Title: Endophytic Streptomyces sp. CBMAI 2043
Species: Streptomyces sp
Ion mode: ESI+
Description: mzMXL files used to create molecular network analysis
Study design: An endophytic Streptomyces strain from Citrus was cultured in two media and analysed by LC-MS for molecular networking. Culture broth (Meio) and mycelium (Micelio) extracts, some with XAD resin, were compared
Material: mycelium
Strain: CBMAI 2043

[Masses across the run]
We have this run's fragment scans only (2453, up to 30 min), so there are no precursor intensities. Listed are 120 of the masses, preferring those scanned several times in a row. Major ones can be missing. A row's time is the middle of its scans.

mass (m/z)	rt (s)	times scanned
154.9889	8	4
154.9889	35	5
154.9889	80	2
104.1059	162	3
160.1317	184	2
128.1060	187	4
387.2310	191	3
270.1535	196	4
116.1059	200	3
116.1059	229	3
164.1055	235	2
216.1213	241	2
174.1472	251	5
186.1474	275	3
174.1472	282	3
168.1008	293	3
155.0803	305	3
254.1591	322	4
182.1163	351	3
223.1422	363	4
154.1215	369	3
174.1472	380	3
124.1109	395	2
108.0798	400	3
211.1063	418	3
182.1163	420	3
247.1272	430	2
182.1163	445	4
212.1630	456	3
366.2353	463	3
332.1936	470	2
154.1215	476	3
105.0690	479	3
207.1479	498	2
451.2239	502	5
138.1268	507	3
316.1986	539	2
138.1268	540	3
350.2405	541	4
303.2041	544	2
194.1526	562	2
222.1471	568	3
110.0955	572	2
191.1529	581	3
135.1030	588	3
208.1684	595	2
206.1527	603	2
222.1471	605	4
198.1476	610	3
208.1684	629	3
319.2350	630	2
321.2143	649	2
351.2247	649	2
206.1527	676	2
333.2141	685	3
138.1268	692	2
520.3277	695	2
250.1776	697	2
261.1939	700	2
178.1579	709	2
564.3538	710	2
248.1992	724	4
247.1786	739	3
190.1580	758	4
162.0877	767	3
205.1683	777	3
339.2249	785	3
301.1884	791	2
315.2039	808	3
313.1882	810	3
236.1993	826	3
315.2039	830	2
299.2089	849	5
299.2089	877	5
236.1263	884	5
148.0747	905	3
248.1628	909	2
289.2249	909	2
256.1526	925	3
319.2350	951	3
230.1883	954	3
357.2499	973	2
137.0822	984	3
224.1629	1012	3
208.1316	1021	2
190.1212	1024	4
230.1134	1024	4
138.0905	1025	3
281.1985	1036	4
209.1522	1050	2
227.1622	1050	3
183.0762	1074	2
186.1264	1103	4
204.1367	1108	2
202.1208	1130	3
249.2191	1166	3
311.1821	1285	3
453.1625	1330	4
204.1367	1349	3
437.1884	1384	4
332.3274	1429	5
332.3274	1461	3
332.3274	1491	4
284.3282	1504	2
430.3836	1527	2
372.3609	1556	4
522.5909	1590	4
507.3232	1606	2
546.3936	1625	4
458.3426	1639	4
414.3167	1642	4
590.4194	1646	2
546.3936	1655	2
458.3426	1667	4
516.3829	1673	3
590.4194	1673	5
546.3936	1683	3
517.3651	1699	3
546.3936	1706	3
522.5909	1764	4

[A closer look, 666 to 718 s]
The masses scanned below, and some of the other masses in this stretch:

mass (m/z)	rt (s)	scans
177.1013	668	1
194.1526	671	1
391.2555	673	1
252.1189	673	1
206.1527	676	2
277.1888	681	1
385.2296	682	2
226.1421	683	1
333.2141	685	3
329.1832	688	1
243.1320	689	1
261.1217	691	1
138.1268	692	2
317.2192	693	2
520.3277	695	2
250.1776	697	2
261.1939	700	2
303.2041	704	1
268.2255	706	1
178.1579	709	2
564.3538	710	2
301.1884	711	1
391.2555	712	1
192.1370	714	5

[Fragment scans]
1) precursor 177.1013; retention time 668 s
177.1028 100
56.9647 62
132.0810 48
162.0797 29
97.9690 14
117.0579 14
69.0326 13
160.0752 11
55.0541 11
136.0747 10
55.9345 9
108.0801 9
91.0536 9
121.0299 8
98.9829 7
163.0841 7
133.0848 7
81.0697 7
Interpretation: Ion formula C10H13N2O+; adduct and structure open.
Peak formulas, by exact mass: 177.1028 precursor | 162.0797 C9H10N2O+• | 160.0752 C10H10NO+ (loss of NH3) | 132.0810 C9H10N+ (loss of CH3NO) | 117.0579 C8H7N+• | 108.0801 C7H10N+ (loss of C3H3NO) | 91.0536 C7H7+ (loss of C3H6N2O) | 81.0697 C6H9+ (loss of C4H4N2O) | 69.0326 C4H5O+ (loss of C6H8N2) | 55.0541 C4H7+ (loss of C6H6N2O)

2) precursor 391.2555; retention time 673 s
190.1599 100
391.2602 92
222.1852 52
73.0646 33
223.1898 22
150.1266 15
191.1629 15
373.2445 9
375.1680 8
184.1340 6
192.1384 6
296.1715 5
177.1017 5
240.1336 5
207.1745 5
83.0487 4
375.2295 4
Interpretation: Ion formula probably C22H35N2O4+.
Peak formulas, by exact mass: 391.2602 precursor | 375.2295 C21H31N2O4+ (loss of CH4) | 222.1852 C14H24NO+ (loss of C8H11NO3) | 207.1745 C14H23O+ (loss of C8H12N2O3) | 192.1384 C12H18NO+ (loss of C10H17NO3) | 190.1599 C13H20N+ | 184.1340 C10H18NO2+ | 177.1017 C10H13N2O+ | 83.0487 C5H7O+ | 73.0646 C4H9O+

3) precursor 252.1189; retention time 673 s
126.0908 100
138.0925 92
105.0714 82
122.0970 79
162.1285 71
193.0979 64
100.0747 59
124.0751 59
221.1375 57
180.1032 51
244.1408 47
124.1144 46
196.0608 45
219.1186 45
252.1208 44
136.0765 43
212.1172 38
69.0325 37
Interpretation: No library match. No formula scored well. Small ions: 162.1285 C11H16N+, 136.0765 C8H10NO+, 122.0970 C8H12N+. Often a marker: 136.0765 (tyrosine immonium); isomers are possible.

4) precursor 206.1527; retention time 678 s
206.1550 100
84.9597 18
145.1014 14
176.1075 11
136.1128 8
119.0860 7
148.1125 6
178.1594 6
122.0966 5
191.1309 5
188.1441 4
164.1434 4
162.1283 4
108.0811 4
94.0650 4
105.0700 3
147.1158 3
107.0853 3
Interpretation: Ion formula probably C13H20NO+. The call may need more than this one scan.
Peak formulas, by exact mass: 206.1550 precursor | 191.1309 C12H17NO+• | 188.1441 C13H18N+ (loss of H2O) | 178.1594 C12H20N+ (loss of CO) | 176.1075 C11H14NO+ (loss of C2H6) | 164.1434 C11H18N+ (loss of C2H2O) | 162.1283 C11H16N+ (loss of C2H4O) | 148.1125 C10H14N+ (loss of C3H6O) | 145.1014 C11H13+ (loss of C2H7NO) | 136.1128 C9H14N+ (loss of C4H6O) | 122.0966 C8H12N+ (loss of C5H8O) | 119.0860 C9H11+ (loss of C4H9NO) | 108.0811 C7H10N+ (loss of C6H10O) | 107.0853 C8H11+ (loss of C5H9NO) | 105.0700 C8H9+ (loss of C5H11NO) | 94.0650 C6H8N+ (loss of C7H12O)

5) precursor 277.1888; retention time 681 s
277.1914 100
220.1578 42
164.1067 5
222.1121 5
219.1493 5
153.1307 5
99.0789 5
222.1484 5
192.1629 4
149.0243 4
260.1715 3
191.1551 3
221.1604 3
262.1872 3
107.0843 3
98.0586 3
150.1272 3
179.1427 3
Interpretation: Ion formula probably C16H25N2O2+.
Peak formulas, by exact mass: 277.1914 precursor | 222.1484 C13H20NO2+ (loss of C3H5N) | 220.1578 C13H20N2O+• | 219.1493 C13H19N2O+ (loss of C3H6O) | 191.1551 C12H19N2+ (loss of C4H6O2) | 179.1427 C12H19O+ (loss of C4H6N2O) | 164.1067 C10H14NO+ (loss of C6H11NO) | 150.1272 C10H16N+ (loss of C6H9NO2)

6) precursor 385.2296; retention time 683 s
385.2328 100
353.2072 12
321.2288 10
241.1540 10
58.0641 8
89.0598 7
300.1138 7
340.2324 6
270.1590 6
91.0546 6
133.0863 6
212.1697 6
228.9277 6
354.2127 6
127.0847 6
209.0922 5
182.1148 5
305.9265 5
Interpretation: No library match. Tentative formulas, best first: C19H33N2O6+ 0.16. Mass differences fit CH4O to 353.2072. Small ions: 133.0863 C6H13O3+, 91.0546 C7H7+, 89.0598 C4H9O2+. Often a marker: 133.0863 (polyethylene glycol unit), 91.0546 (benzyl or tropylium), 89.0598 (polyethylene glycol unit); isomers are possible.

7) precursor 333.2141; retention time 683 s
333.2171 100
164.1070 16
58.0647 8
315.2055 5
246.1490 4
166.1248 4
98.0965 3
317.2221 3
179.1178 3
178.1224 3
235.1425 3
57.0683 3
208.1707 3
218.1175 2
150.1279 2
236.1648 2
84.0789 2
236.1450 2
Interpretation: Ion formula probably C19H29N2O3+.
Peak formulas, by exact mass: 333.2171 precursor | 315.2055 C19H27N2O2+ (loss of H2O) | 246.1490 C15H20NO2+ (loss of C4H9NO) | 236.1648 C14H22NO2+ (loss of C5H7NO) | 218.1175 C13H16NO2+ (loss of C6H13NO) | 208.1707 C13H22NO+ (loss of C6H7NO2) | 179.1178 C10H15N2O+ (loss of C9H14O2) | 178.1224 C11H16NO+ (loss of C8H13NO2) | 164.1070 C10H14NO+ (loss of C9H15NO2) | 150.1279 C10H16N+ (loss of C9H13NO3) | 98.0965 C6H12N+ | 58.0647 C3H8N+

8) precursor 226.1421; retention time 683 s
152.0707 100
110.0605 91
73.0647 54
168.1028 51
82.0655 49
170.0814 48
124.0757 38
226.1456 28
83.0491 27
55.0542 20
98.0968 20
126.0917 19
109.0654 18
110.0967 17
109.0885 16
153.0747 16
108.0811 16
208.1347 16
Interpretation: C12H20NO3+; most likely C12H19NO3 as [M+H]+. No structure assigned.
Peak formulas, by exact mass: 226.1456 precursor | 170.0814 C8H12NO3+ (loss of C4H8) | 168.1028 C9H14NO2+ (loss of C3H6O) | 152.0707 C8H10NO2+ (loss of C4H10O) | 126.0917 C7H12NO+ (loss of C5H8O2) | 124.0757 C7H10NO+ (loss of C5H10O2) | 110.0967 C7H12N+ (loss of C5H8O3) | 110.0605 C6H8NO+ (loss of C6H12O2) | 109.0654 C7H9O+ (loss of C5H11NO2) | 108.0811 C7H10N+ (loss of C5H10O3) | 98.0968 C6H12N+ (loss of C6H8O3) | 83.0491 C5H7O+ (loss of C7H13NO2) | 82.0655 C5H8N+ (loss of C7H12O3) | 73.0647 C4H9O+ (loss of C8H11NO2) | 55.0542 C4H7+ (loss of C8H13NO3)

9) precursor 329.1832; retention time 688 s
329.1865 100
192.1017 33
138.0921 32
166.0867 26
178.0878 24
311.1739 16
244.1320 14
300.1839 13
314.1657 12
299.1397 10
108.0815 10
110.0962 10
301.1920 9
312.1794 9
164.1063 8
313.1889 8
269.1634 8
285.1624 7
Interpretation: Ion formula C19H25N2O3+; adduct and structure open.
Peak formulas, by exact mass: 329.1865 precursor | 301.1920 C18H25N2O2+ (loss of CO) | 300.1839 C18H24N2O2+• | 299.1397 C17H19N2O3+ (loss of C2H6) | 192.1017 C11H14NO2+ (loss of C8H11NO) | 166.0867 C9H12NO2+ (loss of C10H13NO) | 164.1063 C10H14NO+ (loss of C9H11NO2) | 138.0921 C8H12NO+ (loss of C11H13NO2) | 110.0962 C7H12N+ | 108.0815 C7H10N+

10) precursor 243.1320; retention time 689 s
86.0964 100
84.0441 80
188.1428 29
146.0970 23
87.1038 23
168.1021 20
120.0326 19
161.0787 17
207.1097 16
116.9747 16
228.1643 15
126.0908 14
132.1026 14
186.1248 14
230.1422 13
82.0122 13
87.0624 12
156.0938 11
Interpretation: Ion formula probably C11H19N2O4+. Likely class: Carboxylic acids and derivatives.
Peak formulas, by exact mass: 168.1021 C9H14NO2+ (loss of C2H5NO2) | 146.0970 C10H12N+ | 132.1026 C6H14NO2+ (loss of C5H5NO2) | 126.0908 C7H12NO+ (loss of C4H7NO3) | 120.0326 C6H4N2O+• | 86.0964 C5H12N+ (loss of C6H7NO4) | 84.0441 C4H6NO+ (loss of C7H13NO3)
Ranked candidates: Pyroglutamylleucine, CC(C)CC(NC(=O)C1CCC(=O)N1)C(=O)O as [M+H]+, p=0.10 | gamma-Glu-Ile, CCC(C)C(NC(=O)CCC(N)C(=O)O)C(=O)O as [M+H-H2O]+, p=0.05 | not listed, p=0.85

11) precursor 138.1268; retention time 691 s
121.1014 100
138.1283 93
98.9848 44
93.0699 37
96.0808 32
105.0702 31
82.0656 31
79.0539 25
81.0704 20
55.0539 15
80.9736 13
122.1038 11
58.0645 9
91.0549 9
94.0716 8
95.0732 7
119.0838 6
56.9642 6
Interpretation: C9H16N+; most likely C9H15N as [M+H]+. No structure assigned.
Peak formulas, by exact mass: 138.1283 precursor | 121.1014 C9H13+ (loss of NH3) | 96.0808 C6H10N+ (loss of C3H6) | 93.0699 C7H9+ (loss of C2H7N) | 82.0656 C5H8N+ (loss of C4H8) | 81.0704 C6H9+ (loss of C3H7N) | 79.0539 C6H7+ (loss of C3H9N) | 58.0645 C3H8N+ (loss of C6H8) | 55.0539 C4H7+ (loss of C5H9N)

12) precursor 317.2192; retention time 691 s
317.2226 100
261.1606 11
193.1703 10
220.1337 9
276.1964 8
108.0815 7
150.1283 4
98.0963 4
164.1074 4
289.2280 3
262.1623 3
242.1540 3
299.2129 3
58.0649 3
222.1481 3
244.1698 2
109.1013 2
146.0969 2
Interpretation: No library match. Tentative formulas, best first: C19H29N2O2+ 0.52. If right, neutral C19H28N2O2, [M+H]+. If C19H29N2O2+: fragments: 299.2129 C19H27N2O+, 289.2280 C18H29N2O+, 276.1964 C17H26NO2+, 261.1606 C15H21N2O2+, 244.1698 C16H22NO+, 242.1540 C16H20NO+, 222.1481 C13H20NO2+, 220.1337 C13H18NO2+, 193.1703 C12H21N2+, 164.1074 C10H14NO+, 150.1283 C10H16N+, 146.0969 C10H12N+, 109.1013 C8H13+, 108.0815 C7H10N+, 98.0963 C6H12N+, 58.0649 C3H8N+. Mass differences fit CO to 289.2280, C4H8 to 261.1606.

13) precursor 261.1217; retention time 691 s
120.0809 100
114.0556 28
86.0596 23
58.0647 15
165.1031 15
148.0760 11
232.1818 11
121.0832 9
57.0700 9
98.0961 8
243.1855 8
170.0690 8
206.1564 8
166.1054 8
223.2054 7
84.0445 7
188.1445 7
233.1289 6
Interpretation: C14H17N2O3+; most likely C14H16N2O3 as [M+H]+. No structure assigned. Likely class: Carboxylic acids and derivatives.
Peak formulas, by exact mass: 233.1289 C13H17N2O2+ (loss of CO) | 165.1031 C9H13N2O+ (loss of C5H4O2) | 148.0760 C9H10NO+ (loss of C5H7NO2) | 120.0809 C8H10N+ (loss of C6H7NO3) | 114.0556 C5H8NO2+ (loss of C9H9NO) | 98.0961 C6H12N+ (loss of C8H5NO3) | 86.0596 C4H8NO+ (loss of C10H9NO2) | 84.0445 C4H6NO+ (loss of C10H11NO2) | 58.0647 C3H8N+ | 57.0700 C4H9+

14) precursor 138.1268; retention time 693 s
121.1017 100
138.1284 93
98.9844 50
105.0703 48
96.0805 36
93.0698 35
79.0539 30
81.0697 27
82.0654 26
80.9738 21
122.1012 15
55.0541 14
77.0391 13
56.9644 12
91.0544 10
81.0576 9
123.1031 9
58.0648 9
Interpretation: C9H16N+; most likely C9H15N as [M+H]+. No structure assigned.
Peak formulas, by exact mass: 138.1284 precursor | 121.1017 C9H13+ (loss of NH3) | 96.0805 C6H10N+ (loss of C3H6) | 93.0698 C7H9+ (loss of C2H7N) | 82.0654 C5H8N+ (loss of C4H8) | 81.0697 C6H9+ (loss of C3H7N) | 79.0539 C6H7+ (loss of C3H9N) | 58.0648 C3H8N+ (loss of C6H8) | 55.0541 C4H7+ (loss of C5H9N)

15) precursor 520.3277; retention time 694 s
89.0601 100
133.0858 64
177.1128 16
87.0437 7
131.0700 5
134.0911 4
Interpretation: [M+NH4]+, C22H46O12, OCCOCCOCCOCCOCCOCCOCCOCCOCCOCCOCCO, undecaethylene glycol [level 2] No standard was run, so an isomer is possible. Class: Organic oxygen compounds > Organooxygen compounds.
Peak formulas, by exact mass: 177.1128 C8H17O4+ from *CCOCCOCCOCCO | 133.0858 C6H13O3+ from *CCOCCOCCO | 131.0700 C6H11O3+ | 89.0601 C4H9O2+ from *CCOCCO | 87.0437 C4H7O2+

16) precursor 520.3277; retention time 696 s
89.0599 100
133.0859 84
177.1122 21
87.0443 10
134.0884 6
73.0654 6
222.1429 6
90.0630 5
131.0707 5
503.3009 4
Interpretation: [M+NH4]+ of undecaethylene glycol (C22H46O12); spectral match. C(COCCOCCOCCOCCOCCOCCOCCOCCOCCO)OCCO. Belongs to Organic oxygen compounds / Organooxygen compounds.
Peak formulas, by exact mass: 177.1122 C8H17O4+ from *CCOCCOCCOCCO | 133.0859 C6H13O3+ from *CCOCCOCCO | 131.0707 C6H11O3+ | 89.0599 C4H9O2+ from *CCOCCO | 87.0443 C4H7O2+ | 73.0654 C4H9O+

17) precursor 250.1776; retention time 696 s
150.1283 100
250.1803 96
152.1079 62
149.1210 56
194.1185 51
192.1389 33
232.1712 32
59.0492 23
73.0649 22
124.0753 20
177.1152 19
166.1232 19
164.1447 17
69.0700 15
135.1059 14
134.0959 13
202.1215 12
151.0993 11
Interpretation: Ion formula C15H24NO2+; adduct and structure open.
Peak formulas, by exact mass: 250.1803 precursor | 194.1185 C11H16NO2+ (loss of C4H8) | 192.1389 C12H18NO+ (loss of C3H6O) | 177.1152 C11H15NO+• | 166.1232 C10H16NO+ (loss of C5H8O) | 152.1079 C9H14NO+ (loss of C6H10O) | 151.0993 C9H13NO+• | 150.1283 C10H16N+ (loss of C5H8O2) | 134.0959 C9H12N+ (loss of C6H12O2) | 124.0753 C7H10NO+ (loss of C8H14O) | 73.0649 C4H9O+ (loss of C11H15NO) | 69.0700 C5H9+ (loss of C10H15NO2) | 59.0492 C3H7O+ (loss of C12H17NO)

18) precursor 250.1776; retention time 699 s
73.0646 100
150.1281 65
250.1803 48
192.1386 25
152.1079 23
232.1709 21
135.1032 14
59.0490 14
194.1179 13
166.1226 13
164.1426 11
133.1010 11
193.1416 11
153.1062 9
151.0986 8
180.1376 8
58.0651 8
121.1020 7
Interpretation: Ion formula C15H24NO2+; adduct and structure open.
Peak formulas, by exact mass: 250.1803 precursor | 232.1709 C15H22NO+ (loss of H2O) | 194.1179 C11H16NO2+ (loss of C4H8) | 192.1386 C12H18NO+ (loss of C3H6O) | 180.1376 C11H18NO+ (loss of C4H6O) | 166.1226 C10H16NO+ (loss of C5H8O) | 164.1426 C11H18N+ (loss of C4H6O2) | 152.1079 C9H14NO+ (loss of C6H10O) | 150.1281 C10H16N+ (loss of C5H8O2) | 133.1010 C10H13+ (loss of C5H11NO2) | 121.1020 C9H13+ (loss of C6H11NO2) | 73.0646 C4H9O+ (loss of C11H15NO) | 59.0490 C3H7O+ (loss of C12H17NO) | 58.0651 C3H8N+ (loss of C12H16O2)

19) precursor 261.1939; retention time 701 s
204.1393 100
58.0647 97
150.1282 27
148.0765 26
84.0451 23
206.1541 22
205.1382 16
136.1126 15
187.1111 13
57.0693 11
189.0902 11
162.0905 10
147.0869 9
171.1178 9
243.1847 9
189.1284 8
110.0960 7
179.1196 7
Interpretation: Ion formula probably C16H25N2O+.
Peak formulas, by exact mass: 243.1847 C16H23N2+ (loss of H2O) | 206.1541 C13H20NO+ (loss of C3H5N) | 204.1393 C13H18NO+ (loss of C3H7N) | 189.1284 C13H17O+ (loss of C3H8N2) | 187.1111 C13H15O+ (loss of C3H10N2) | 171.1178 C13H15+ (loss of C3H10N2O) | 162.0905 C10H12NO+ (loss of C6H13N) | 150.1282 C10H16N+ (loss of C6H9NO) | 148.0765 C9H10NO+ (loss of C7H15N) | 136.1126 C9H14N+ (loss of C7H11NO) | 110.0960 C7H12N+ (loss of C9H13NO) | 84.0451 C4H6NO+ (loss of C12H19N) | 58.0647 C3H8N+ | 57.0693 C4H9+

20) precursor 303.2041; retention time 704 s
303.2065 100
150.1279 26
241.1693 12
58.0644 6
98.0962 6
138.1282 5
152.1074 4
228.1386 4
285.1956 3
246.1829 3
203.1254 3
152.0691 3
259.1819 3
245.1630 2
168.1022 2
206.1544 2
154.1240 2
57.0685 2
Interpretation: Ion formula probably C18H27N2O2+.
Peak formulas, by exact mass: 303.2065 precursor | 285.1956 C18H25N2O+ (loss of H2O) | 259.1819 C16H23N2O+ (loss of C2H4O) | 241.1693 C16H21N2+ (loss of C2H6O2) | 228.1386 C15H18NO+ (loss of C3H9NO) | 206.1544 C13H20NO+ (loss of C5H7NO) | 168.1022 C9H14NO2+ (loss of C9H13N) | 152.1074 C9H14NO+ (loss of C9H13NO) | 150.1279 C10H16N+ (loss of C8H11NO2) | 138.1282 C9H16N+ (loss of C9H11NO2) | 98.0962 C6H12N+ | 58.0644 C3H8N+

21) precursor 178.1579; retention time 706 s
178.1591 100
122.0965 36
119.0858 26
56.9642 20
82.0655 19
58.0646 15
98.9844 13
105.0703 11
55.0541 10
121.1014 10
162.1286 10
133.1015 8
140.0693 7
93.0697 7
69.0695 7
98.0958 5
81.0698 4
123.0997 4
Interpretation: C12H20N+; most likely C12H19N as [M+H]+. No structure assigned.
Peak formulas, by exact mass: 178.1591 precursor | 162.1286 C11H16N+ (loss of CH4) | 133.1015 C10H13+ (loss of C2H7N) | 122.0965 C8H12N+ (loss of C4H8) | 121.1014 C9H13+ (loss of C3H7N) | 119.0858 C9H11+ (loss of C3H9N) | 105.0703 C8H9+ (loss of C4H11N) | 98.0958 C6H12N+ (loss of C6H8) | 93.0697 C7H9+ (loss of C5H11N) | 82.0655 C5H8N+ (loss of C7H12) | 81.0698 C6H9+ (loss of C6H11N) | 69.0695 C5H9+ (loss of C7H11N) | 58.0646 C3H8N+ (loss of C9H12) | 55.0541 C4H7+ (loss of C8H13N)

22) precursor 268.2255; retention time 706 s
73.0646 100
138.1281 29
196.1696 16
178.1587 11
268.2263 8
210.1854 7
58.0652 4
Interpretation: Ion formula probably C16H30NO2+.
Peak formulas, by exact mass: 268.2263 precursor | 210.1854 C13H24NO+ (loss of C3H6O) | 196.1696 C12H22NO+ (loss of C4H8O) | 178.1587 C12H20N+ (loss of C4H10O2) | 138.1281 C9H16N+ (loss of C7H14O2) | 73.0646 C4H9O+ (loss of C12H21NO) | 58.0652 C3H8N+

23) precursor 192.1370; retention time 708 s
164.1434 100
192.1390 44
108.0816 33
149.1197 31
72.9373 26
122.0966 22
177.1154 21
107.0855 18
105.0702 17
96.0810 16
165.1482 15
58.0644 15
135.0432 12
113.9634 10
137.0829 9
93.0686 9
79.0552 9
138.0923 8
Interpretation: C12H18NO+; most likely C12H17NO as [M+H]+. No structure assigned.
Peak formulas, by exact mass: 192.1390 precursor | 177.1154 C11H15NO+• | 164.1434 C11H18N+ (loss of CO) | 149.1197 C10H15N+• | 138.0923 C8H12NO+ (loss of C4H6) | 122.0966 C8H12N+ (loss of C4H6O) | 108.0816 C7H10N+ (loss of C5H8O) | 107.0855 C8H11+ (loss of C4H7NO) | 105.0702 C8H9+ (loss of C4H9NO) | 96.0810 C6H10N+ (loss of C6H8O) | 79.0552 C6H7+ (loss of C6H11NO) | 58.0644 C3H8N+ (loss of C9H10O)

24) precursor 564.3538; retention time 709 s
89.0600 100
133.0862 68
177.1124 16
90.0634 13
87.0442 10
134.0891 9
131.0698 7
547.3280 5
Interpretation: C24H50O13, [M+NH4]+: dodecaethylene glycol or an isomer (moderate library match). OCCOCCOCCOCCOCCOCCOCCOCCOCCOCCOCCOCCO. Belongs to Organooxygen compounds.
Peak formulas, by exact mass: 177.1124 C8H17O4+ | 133.0862 C6H13O3+ | 131.0698 C6H11O3+ | 89.0600 C4H9O2+ | 87.0442 C4H7O2+

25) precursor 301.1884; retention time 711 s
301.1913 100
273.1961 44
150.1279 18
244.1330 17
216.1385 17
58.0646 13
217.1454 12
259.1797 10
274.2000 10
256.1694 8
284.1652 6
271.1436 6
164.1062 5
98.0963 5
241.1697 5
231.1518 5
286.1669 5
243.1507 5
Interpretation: C18H25N2O2+; most likely C18H24N2O2 as [M+H]+. No structure assigned.
Peak formulas, by exact mass: 301.1913 precursor | 286.1669 C17H22N2O2+• | 284.1652 C18H22NO2+ (loss of NH3) | 273.1961 C17H25N2O+ (loss of CO) | 271.1436 C16H19N2O2+ (loss of C2H6) | 259.1797 C16H23N2O+ (loss of C2H2O) | 256.1694 C17H22NO+ (loss of CH3NO) | 244.1330 C15H18NO2+ (loss of C3H7N) | 241.1697 C16H21N2+ (loss of C2H4O2) | 217.1454 C14H19NO+• | 216.1385 C14H18NO+ (loss of C4H7NO) | 164.1062 C10H14NO+ (loss of C8H11NO) | 150.1279 C10H16N+ (loss of C8H9NO2) | 98.0963 C6H12N+ | 58.0646 C3H8N+

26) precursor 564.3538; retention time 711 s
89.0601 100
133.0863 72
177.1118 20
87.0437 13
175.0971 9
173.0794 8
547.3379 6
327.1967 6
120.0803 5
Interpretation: Level 3: C24H50O13 | [M+NH4]+ | dodecaethylene glycol or isomer | OCCOCCOCCOCCOCCOCCOCCOCCOCCOCCOCCOCCO. (Organic oxygen compounds / Organooxygen compounds).
Peak formulas, by exact mass: 177.1118 C8H17O4+ | 175.0971 C8H15O4+ | 133.0863 C6H13O3+ | 89.0601 C4H9O2+ | 87.0437 C4H7O2+

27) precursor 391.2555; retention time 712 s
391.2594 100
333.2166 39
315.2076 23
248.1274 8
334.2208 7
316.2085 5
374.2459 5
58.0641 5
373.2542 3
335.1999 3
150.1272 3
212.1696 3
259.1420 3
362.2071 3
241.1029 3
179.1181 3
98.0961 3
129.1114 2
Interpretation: Ion formula C22H35N2O4+; adduct and structure open.
Peak formulas, by exact mass: 391.2594 precursor | 333.2166 C19H29N2O3+ (loss of C3H6O) | 315.2076 C19H27N2O2+ (loss of C3H8O2) | 248.1274 C14H18NO3+ (loss of C8H17NO) | 179.1181 C10H15N2O+ | 150.1272 C10H16N+ | 98.0961 C6H12N+

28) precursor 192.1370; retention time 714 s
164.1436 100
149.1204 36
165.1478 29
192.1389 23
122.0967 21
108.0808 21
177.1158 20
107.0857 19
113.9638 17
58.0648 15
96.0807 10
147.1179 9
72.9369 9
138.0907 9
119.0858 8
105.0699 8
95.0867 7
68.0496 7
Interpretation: C12H18NO+; most likely C12H17NO as [M+H]+. No structure assigned.
Peak formulas, by exact mass: 192.1389 precursor | 177.1158 C11H15NO+• | 164.1436 C11H18N+ (loss of CO) | 149.1204 C10H15N+• | 138.0907 C8H12NO+ (loss of C4H6) | 122.0967 C8H12N+ (loss of C4H6O) | 119.0858 C9H11+ (loss of C3H7NO) | 108.0808 C7H10N+ (loss of C5H8O) | 107.0857 C8H11+ (loss of C4H7NO) | 105.0699 C8H9+ (loss of C4H9NO) | 96.0807 C6H10N+ (loss of C6H8O) | 68.0496 C4H6N+ (loss of C8H12O) | 58.0648 C3H8N+ (loss of C9H10O)

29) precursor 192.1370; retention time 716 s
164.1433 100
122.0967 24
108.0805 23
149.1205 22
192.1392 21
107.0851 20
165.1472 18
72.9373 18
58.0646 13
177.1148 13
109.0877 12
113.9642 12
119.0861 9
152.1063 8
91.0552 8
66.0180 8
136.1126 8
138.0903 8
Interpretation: C12H18NO+; most likely C12H17NO as [M+H]+. No structure assigned.
Peak formulas, by exact mass: 192.1392 precursor | 164.1433 C11H18N+ (loss of CO) | 152.1063 C9H14NO+ (loss of C3H4) | 149.1205 C10H15N+• | 136.1126 C9H14N+ (loss of C3H4O) | 122.0967 C8H12N+ (loss of C4H6O) | 119.0861 C9H11+ (loss of C3H7NO) | 108.0805 C7H10N+ (loss of C5H8O) | 107.0851 C8H11+ (loss of C4H7NO) | 91.0552 C7H7+ (loss of C5H11NO) | 58.0646 C3H8N+ (loss of C9H10O)

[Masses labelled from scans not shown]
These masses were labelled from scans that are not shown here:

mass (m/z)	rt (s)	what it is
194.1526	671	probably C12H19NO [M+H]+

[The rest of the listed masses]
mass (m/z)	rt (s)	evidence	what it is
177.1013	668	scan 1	C10H13N2O+
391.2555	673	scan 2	tentatively C22H35N2O4+
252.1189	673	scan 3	unknown
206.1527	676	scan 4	tentatively C13H20NO+
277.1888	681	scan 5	tentatively C16H25N2O2+
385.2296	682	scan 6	unknown
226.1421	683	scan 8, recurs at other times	probably C12H19NO3 [M+H]+ (perhaps background, or a peak's tail)
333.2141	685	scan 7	tentatively C19H29N2O3+
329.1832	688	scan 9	C19H25N2O3+
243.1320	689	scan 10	tentatively C11H19N2O4+
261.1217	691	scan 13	probably C14H16N2O3 [M+H]+
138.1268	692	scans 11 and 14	probably C9H15N [M+H]+
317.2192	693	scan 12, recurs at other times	unknown (perhaps background, or a peak's tail)
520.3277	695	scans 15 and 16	putatively undecaethylene glycol, C22H46O12 [M+NH4]+, usually a lab contaminant
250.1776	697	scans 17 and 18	C15H24NO2+
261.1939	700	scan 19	tentatively C16H25N2O+
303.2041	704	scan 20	tentatively C18H27N2O2+
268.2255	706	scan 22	tentatively C16H30NO2+
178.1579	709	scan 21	probably C12H19N [M+H]+
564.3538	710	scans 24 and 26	tentatively dodecaethylene glycol or an isomer, C24H50O13 [M+NH4]+, usually a lab contaminant
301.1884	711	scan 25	probably C18H24N2O2 [M+H]+
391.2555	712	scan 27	C22H35N2O4+
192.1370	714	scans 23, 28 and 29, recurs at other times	probably C12H17NO [M+H]+ (perhaps background, or a peak's tail)